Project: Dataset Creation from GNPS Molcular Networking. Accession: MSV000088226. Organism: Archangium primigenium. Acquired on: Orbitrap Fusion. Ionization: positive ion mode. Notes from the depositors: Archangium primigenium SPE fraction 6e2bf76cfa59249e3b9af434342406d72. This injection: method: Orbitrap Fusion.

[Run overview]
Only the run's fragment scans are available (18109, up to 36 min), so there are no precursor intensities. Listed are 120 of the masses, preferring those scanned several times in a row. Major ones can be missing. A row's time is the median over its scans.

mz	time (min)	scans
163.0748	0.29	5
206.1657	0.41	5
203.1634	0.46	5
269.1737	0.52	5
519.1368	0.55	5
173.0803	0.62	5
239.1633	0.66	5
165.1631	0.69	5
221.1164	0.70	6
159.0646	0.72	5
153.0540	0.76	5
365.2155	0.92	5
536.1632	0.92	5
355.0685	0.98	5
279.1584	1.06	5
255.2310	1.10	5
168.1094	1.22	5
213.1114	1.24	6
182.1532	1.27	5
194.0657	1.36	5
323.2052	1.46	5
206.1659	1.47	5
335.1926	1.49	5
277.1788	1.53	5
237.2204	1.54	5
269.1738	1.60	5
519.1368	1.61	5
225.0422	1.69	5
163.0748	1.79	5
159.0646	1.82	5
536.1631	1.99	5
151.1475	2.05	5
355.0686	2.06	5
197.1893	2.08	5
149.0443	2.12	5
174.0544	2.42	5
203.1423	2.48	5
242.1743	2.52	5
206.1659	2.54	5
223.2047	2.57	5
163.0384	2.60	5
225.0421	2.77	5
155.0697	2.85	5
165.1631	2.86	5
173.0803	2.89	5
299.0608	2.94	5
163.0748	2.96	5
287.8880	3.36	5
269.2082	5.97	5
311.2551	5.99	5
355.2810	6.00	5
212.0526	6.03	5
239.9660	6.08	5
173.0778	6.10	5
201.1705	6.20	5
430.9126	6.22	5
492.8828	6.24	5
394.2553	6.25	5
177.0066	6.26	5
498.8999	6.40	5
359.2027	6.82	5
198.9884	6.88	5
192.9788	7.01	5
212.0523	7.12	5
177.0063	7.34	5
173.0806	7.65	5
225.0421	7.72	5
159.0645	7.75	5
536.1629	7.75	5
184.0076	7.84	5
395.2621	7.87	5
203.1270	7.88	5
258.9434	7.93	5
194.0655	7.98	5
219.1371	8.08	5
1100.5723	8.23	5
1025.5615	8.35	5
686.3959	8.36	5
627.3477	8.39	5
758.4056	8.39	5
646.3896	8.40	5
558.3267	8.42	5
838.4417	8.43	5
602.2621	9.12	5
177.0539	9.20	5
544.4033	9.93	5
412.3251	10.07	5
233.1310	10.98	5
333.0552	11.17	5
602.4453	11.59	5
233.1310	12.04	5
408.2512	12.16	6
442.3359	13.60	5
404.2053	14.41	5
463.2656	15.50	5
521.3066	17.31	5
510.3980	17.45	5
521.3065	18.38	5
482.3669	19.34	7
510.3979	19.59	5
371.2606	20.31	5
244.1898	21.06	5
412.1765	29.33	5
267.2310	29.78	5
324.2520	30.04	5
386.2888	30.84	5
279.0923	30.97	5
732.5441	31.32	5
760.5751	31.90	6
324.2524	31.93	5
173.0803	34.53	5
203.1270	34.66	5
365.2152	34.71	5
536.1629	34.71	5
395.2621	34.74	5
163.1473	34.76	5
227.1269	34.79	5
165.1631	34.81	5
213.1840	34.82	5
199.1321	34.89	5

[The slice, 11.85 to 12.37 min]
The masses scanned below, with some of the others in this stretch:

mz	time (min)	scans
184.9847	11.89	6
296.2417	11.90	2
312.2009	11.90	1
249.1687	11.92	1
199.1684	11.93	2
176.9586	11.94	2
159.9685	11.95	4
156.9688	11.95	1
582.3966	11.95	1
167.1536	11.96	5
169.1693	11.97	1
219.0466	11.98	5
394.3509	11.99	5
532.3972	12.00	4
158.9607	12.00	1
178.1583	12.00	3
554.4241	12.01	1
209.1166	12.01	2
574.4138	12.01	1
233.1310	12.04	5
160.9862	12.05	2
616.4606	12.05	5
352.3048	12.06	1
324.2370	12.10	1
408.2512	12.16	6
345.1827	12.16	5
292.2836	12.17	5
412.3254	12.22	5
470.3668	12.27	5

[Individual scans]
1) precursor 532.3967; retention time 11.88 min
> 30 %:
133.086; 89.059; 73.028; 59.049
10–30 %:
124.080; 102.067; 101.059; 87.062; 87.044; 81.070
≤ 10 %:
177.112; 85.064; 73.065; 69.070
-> Low-mass fragments fit 101.059 C5H9O2+, 89.059 C4H9O2+, 87.044 C4H7O2+, 85.064 C5H9O+, 81.070 C6H9+, 73.065 C4H9O+, 73.028 C3H5O2+, 69.070 C5H9+, 59.049 C3H7O+. No confident formula. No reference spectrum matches.

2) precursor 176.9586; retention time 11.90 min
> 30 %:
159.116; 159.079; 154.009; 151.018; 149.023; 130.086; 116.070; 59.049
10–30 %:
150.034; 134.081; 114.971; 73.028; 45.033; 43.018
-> No confident formula. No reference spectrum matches.

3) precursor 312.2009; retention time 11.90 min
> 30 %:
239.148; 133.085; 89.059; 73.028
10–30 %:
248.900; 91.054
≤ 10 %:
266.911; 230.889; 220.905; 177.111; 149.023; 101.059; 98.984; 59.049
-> C13H30NO7+; most likely C13H26O7 as [M+NH4]+. No structure assigned.
Peak assignments:
  239.148 C10H23O6+ (C3H7NO lost)
  177.111 C8H17O4+
  101.059 C5H9O2+
  91.054 C7H7+
  89.059 C4H9O2+
  73.028 C3H5O2+
  59.049 C3H7O+

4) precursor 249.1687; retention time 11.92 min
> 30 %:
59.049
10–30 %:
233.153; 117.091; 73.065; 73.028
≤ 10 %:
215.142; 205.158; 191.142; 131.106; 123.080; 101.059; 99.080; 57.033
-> Ion formula C12H25O5+; adduct and structure open.
Peak assignments:
  131.106 C7H15O2+
  123.080 C8H11O+
  117.091 C6H13O2+
  101.059 C5H9O2+
  99.080 C6H11O+
  73.065 C4H9O+
  73.028 C3H5O2+
  59.049 C3H7O+
  57.033 C3H5O+

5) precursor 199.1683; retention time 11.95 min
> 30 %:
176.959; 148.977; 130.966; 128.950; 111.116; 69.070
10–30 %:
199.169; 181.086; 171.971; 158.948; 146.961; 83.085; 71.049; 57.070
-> C12H23O2+; most likely C12H22O2 as [M+H]+. No structure assigned. Much of the strong signal is not assigned to this ion.

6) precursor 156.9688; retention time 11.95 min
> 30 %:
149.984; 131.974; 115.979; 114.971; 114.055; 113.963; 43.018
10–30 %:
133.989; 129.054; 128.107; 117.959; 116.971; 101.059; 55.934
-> Likely iron adduct ion: FeC3H5N2O2+.

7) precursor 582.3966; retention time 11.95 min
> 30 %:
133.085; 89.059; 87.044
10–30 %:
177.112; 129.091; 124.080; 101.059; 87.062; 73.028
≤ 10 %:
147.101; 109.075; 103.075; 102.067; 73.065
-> Low-mass fragments fit 147.101 C7H15O3+, 129.091 C7H13O2+, 103.075 C5H11O2+, 101.059 C5H9O2+, 89.059 C4H9O2+, 87.044 C4H7O2+, 73.065 C4H9O+, 73.028 C3H5O2+. Tentative formulas, best first: C32H56NO8+ 0.15. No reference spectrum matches.

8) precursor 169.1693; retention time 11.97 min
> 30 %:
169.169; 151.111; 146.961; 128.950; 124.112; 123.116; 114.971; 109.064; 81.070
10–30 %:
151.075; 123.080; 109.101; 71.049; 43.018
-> Ion formula probably C10H21N2+.

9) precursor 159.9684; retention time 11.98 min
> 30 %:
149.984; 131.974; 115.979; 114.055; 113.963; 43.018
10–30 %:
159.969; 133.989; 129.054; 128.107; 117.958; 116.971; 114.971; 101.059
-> Likely iron adduct ion: FeC3H6NO3+.

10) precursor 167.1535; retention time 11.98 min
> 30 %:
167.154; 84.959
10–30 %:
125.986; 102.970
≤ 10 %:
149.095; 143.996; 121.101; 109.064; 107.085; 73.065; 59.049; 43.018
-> Ion formula probably C10H19N2+. This spectrum alone may not be enough to confirm it. Much of the strong signal is not assigned to this ion.

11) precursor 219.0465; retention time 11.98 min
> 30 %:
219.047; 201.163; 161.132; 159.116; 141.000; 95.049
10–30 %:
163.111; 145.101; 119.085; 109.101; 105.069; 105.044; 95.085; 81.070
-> Diphenylsulfone, O=S(=O)(c1ccccc1)c1ccccc1; C12H10O2S, [M+H]+. No standard was run.

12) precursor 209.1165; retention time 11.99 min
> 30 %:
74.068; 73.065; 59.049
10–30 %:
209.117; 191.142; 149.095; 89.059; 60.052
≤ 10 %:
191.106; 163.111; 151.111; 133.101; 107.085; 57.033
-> C12H17O3+; most likely C12H16O3 as [M+H]+. No structure assigned.
Peak assignments:
  209.117 C12H17O3+ precursor
  191.106 C12H15O2+ (H2O lost)
  163.111 C11H15O+ (CH2O2 lost)
  151.111 C10H15O+ (C2H2O2 lost)
  149.095 C10H13O+ (C2H4O2 lost)
  107.085 C8H11+
  73.065 C4H9O+
  59.049 C3H7O+
  57.033 C3H5O+

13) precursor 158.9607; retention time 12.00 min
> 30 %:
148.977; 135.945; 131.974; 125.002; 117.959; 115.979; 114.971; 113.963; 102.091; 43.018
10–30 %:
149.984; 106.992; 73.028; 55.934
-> Likely iron adduct ion: FeC3H5NO3+.

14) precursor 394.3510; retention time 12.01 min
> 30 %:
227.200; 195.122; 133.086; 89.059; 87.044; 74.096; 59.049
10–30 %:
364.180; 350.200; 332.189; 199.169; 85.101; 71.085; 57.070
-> Ion formula probably C21H48NO5+.
Peak assignments:
  199.169 C12H23O2+
  195.122 C8H19O5+
  87.044 C4H7O2+
  85.101 C6H13+
  71.085 C5H11+
  59.049 C3H7O+
  57.070 C4H9+

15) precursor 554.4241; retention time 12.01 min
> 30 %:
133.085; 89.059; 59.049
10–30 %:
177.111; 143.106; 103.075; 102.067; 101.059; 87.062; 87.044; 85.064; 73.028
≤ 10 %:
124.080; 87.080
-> C28H60NO9+; most likely C28H56O9 as [M+NH4]+. No structure assigned.
Peak assignments:
  177.111 C8H17O4+
  143.106 C8H15O2+
  103.075 C5H11O2+
  101.059 C5H9O2+
  89.059 C4H9O2+
  87.080 C5H11O+
  87.044 C4H7O2+
  85.064 C5H9O+
  73.028 C3H5O2+
  59.049 C3H7O+

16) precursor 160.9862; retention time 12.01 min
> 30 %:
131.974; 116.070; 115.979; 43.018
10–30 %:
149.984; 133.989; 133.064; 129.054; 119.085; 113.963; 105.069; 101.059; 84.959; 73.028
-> No confident formula. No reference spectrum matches.

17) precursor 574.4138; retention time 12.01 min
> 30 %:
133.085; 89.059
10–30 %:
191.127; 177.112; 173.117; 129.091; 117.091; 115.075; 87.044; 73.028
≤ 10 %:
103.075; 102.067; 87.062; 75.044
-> C27H60NO11+; most likely C27H56O11 as [M+NH4]+. No structure assigned. Class: Organooxygen compounds.
Peak assignments:
  191.127 C9H19O4+
  177.112 C8H17O4+
  173.117 C9H17O3+
  129.091 C7H13O2+
  117.091 C6H13O2+
  115.075 C6H11O2+
  103.075 C5H11O2+
  89.059 C4H9O2+
  87.044 C4H7O2+
  75.044 C3H7O2+
  73.028 C3H5O2+

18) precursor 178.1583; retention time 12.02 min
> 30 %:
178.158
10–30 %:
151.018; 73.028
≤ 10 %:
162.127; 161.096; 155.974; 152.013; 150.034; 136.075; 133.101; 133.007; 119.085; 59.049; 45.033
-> C12H20N+; most likely C12H19N as [M+H]+. No structure assigned.

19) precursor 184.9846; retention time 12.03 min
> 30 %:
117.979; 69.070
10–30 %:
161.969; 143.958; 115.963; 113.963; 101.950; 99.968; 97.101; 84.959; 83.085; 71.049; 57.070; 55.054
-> No confident formula. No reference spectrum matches.

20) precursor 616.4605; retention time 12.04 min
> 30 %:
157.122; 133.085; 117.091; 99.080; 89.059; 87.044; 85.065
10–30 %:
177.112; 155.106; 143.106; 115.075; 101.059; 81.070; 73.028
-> C30H66NO11+; most likely C30H62O11 as [M+NH4]+. No structure assigned.
Peak assignments:
  177.112 C8H17O4+
  157.122 C9H17O2+
  155.106 C9H15O2+
  143.106 C8H15O2+
  117.091 C6H13O2+
  115.075 C6H11O2+
  101.059 C5H9O2+
  99.080 C6H11O+
  89.059 C4H9O2+
  87.044 C4H7O2+
  85.065 C5H9O+
  81.070 C6H9+
  73.028 C3H5O2+

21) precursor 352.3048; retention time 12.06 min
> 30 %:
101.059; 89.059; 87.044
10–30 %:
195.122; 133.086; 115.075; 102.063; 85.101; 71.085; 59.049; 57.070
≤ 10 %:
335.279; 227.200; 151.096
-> Tentatively 2-[2-[2-(2-decoxyethoxy)ethoxy]ethoxy]ethanol, CCCCCCCCCCOCCOCCOCCOCCO or a related isomer (C18H38O5, [M+NH4]+). Class: Organooxygen compounds.
Peak assignments:
  335.279 C18H39O5+ (NH3 lost)
  195.122 C8H19O5+
  151.096 C6H15O4+
  115.075 C6H11O2+
  101.059 C5H9O2+
  87.044 C4H7O2+
  85.101 C6H13+
  71.085 C5H11+
  59.049 C3H7O+
  57.070 C4H9+

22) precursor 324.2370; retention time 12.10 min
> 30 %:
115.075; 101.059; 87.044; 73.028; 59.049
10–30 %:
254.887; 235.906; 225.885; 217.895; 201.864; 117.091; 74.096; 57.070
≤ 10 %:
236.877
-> Ion formula C15H34NO6+; adduct and structure open.
Peak assignments:
  117.091 C6H13O2+
  115.075 C6H11O2+
  101.059 C5H9O2+
  87.044 C4H7O2+
  73.028 C3H5O2+
  59.049 C3H7O+
  57.070 C4H9+

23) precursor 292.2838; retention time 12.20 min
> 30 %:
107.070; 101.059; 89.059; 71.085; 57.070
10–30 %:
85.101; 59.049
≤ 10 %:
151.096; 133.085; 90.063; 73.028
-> C16H38NO3+; most likely C16H34O3 as [M+NH4]+. No structure assigned. Class: Organooxygen compounds.
Possible structures for C16H34O3 [M+NH4]+ (probability):
  2-(2-dodecoxyethoxy)ethanol, CCCCCCCCCCCCOCCOCCO 10%
  not listed 90%
Peak assignments:
  107.070 C4H11O3+
  101.059 C5H9O2+
  85.101 C6H13+
  73.028 C3H5O2+
  71.085 C5H11+
  59.049 C3H7O+
  57.070 C4H9+

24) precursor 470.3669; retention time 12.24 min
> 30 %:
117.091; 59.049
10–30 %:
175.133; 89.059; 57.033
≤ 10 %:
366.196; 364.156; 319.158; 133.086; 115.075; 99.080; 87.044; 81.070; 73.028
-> C23H52NO8+; most likely C23H48O8 as [M+NH4]+. No structure assigned. Class: Organooxygen compounds.
Possible structures for C23H48O8 [M+NH4]+ (probability):
  CCOCC(C)OCC(C)OCC(C)OCC(C)OCC(C)OCC(C)OCC(C)O 18%
  CCOC(C)COC(C)COC(C)COC(C)COC(C)COC(C)COC(C)CO 18%
  not listed 64%
Peak assignments:
  175.133 C9H19O3+
  117.091 C6H13O2+
  115.075 C6H11O2+
  99.080 C6H11O+
  89.059 C4H9O2+
  87.044 C4H7O2+
  81.070 C6H9+
  73.028 C3H5O2+
  59.049 C3H7O+
  57.033 C3H5O+

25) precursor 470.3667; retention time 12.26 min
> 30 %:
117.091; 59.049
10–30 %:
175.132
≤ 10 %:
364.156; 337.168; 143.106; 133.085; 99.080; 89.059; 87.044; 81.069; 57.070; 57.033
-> C23H52NO8+; most likely C23H48O8 as [M+NH4]+. No structure assigned. Class: Organooxygen compounds.
Possible structures for C23H48O8 [M+NH4]+ (probability):
  CCOCC(C)OCC(C)OCC(C)OCC(C)OCC(C)OCC(C)OCC(C)O 18%
  CCOC(C)COC(C)COC(C)COC(C)COC(C)COC(C)COC(C)CO 18%
  not listed 64%
Peak assignments:
  175.132 C9H19O3+
  143.106 C8H15O2+
  117.091 C6H13O2+
  99.080 C6H11O+
  89.059 C4H9O2+
  87.044 C4H7O2+
  81.069 C6H9+
  59.049 C3H7O+
  57.070 C4H9+
  57.033 C3H5O+

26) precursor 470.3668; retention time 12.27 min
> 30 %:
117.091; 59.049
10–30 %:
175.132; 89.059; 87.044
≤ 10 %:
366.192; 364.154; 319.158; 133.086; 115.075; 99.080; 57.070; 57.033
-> C23H52NO8+; most likely C23H48O8 as [M+NH4]+. No structure assigned. Class: Organooxygen compounds.
Possible structures for C23H48O8 [M+NH4]+ (probability):
  CCOCC(C)OCC(C)OCC(C)OCC(C)OCC(C)OCC(C)OCC(C)O 18%
  CCOC(C)COC(C)COC(C)COC(C)COC(C)COC(C)COC(C)CO 18%
  not listed 64%
Peak assignments:
  175.132 C9H19O3+
  117.091 C6H13O2+
  115.075 C6H11O2+
  99.080 C6H11O+
  89.059 C4H9O2+
  87.044 C4H7O2+
  59.049 C3H7O+
  57.070 C4H9+
  57.033 C3H5O+

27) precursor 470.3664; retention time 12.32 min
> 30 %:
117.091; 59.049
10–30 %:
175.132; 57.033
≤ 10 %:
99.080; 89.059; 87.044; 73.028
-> C23H52NO8+; most likely C23H48O8 as [M+NH4]+. No structure assigned. Class: Organooxygen compounds.
Possible structures for C23H48O8 [M+NH4]+ (probability):
  CCOCC(C)OCC(C)OCC(C)OCC(C)OCC(C)OCC(C)OCC(C)O 19%
  CCOC(C)COC(C)COC(C)COC(C)COC(C)COC(C)COC(C)CO 18%
  not listed 63%
Peak assignments:
  175.132 C9H19O3+
  117.091 C6H13O2+
  99.080 C6H11O+
  89.059 C4H9O2+
  87.044 C4H7O2+
  73.028 C3H5O2+
  59.049 C3H7O+
  57.033 C3H5O+

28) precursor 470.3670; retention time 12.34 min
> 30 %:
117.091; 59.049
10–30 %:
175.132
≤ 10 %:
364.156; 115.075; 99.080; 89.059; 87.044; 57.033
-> C23H52NO8+; most likely C23H48O8 as [M+NH4]+. No structure assigned. Class: Organooxygen compounds.
Possible structures for C23H48O8 [M+NH4]+ (probability):
  CCOCC(C)OCC(C)OCC(C)OCC(C)OCC(C)OCC(C)OCC(C)O 19%
  CCOC(C)COC(C)COC(C)COC(C)COC(C)COC(C)COC(C)CO 18%
  not listed 63%
Peak assignments:
  175.132 C9H19O3+
  117.091 C6H13O2+
  115.075 C6H11O2+
  99.080 C6H11O+
  89.059 C4H9O2+
  87.044 C4H7O2+
  59.049 C3H7O+
  57.033 C3H5O+

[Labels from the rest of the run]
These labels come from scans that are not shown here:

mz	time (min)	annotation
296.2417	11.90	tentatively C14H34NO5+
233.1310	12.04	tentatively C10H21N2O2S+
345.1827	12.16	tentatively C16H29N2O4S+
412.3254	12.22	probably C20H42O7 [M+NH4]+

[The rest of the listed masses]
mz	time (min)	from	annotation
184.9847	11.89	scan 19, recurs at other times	not assigned (perhaps background, or a peak's tail)
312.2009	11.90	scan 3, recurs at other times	probably C13H26O7 [M+NH4]+ (perhaps background, or a peak's tail)
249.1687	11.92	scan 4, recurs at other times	C12H25O5+ (perhaps background, or a peak's tail)
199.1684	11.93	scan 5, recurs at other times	probably C12H22O2 [M+H]+ (the spectrum may be mixed) (perhaps background, or a peak's tail)
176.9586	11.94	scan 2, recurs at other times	not assigned (perhaps background, or a peak's tail)
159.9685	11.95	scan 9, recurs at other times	probably an iron adduct ion (perhaps background, or a peak's tail)
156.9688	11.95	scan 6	probably an iron adduct ion
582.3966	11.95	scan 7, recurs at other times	not assigned (perhaps background, or a peak's tail)
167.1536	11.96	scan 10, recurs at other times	tentatively C10H19N2+ (the spectrum may be mixed) (perhaps background, or a peak's tail)
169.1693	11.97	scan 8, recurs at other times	tentatively C10H21N2+ (perhaps background, or a peak's tail)
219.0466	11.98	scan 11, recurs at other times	likely Diphenylsulfone, C12H10O2S [M+H]+, usually a lab contaminant (perhaps background, or a peak's tail)
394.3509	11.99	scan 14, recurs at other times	tentatively C21H48NO5+ (perhaps background, or a peak's tail)
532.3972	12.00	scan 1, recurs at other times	not assigned (perhaps background, or a peak's tail)
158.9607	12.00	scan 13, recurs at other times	probably an iron adduct ion (perhaps background, or a peak's tail)
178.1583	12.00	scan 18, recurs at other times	probably C12H19N [M+H]+ (perhaps background, or a peak's tail)
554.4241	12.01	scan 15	probably C28H56O9 [M+NH4]+
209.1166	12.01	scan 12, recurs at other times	probably C12H16O3 [M+H]+ (perhaps background, or a peak's tail)
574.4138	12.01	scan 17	probably C27H56O11 [M+NH4]+
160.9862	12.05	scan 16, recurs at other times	not assigned (perhaps background, or a peak's tail)
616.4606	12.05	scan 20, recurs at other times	probably C30H62O11 [M+NH4]+ (perhaps background, or a peak's tail)
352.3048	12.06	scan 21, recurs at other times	tentatively 2-[2-[2-(2-decoxyethoxy)ethoxy]ethoxy]ethanol or an isomer, C18H38O5 [M+NH4]+, usually a lab contaminant (perhaps background, or a peak's tail)
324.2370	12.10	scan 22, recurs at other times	C15H34NO6+ (perhaps background, or a peak's tail)
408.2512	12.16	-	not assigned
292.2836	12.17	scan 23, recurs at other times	probably C16H34O3 [M+NH4]+ (perhaps background, or a peak's tail)
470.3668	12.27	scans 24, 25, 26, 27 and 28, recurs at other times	probably C23H48O8 [M+NH4]+ (perhaps background, or a peak's tail)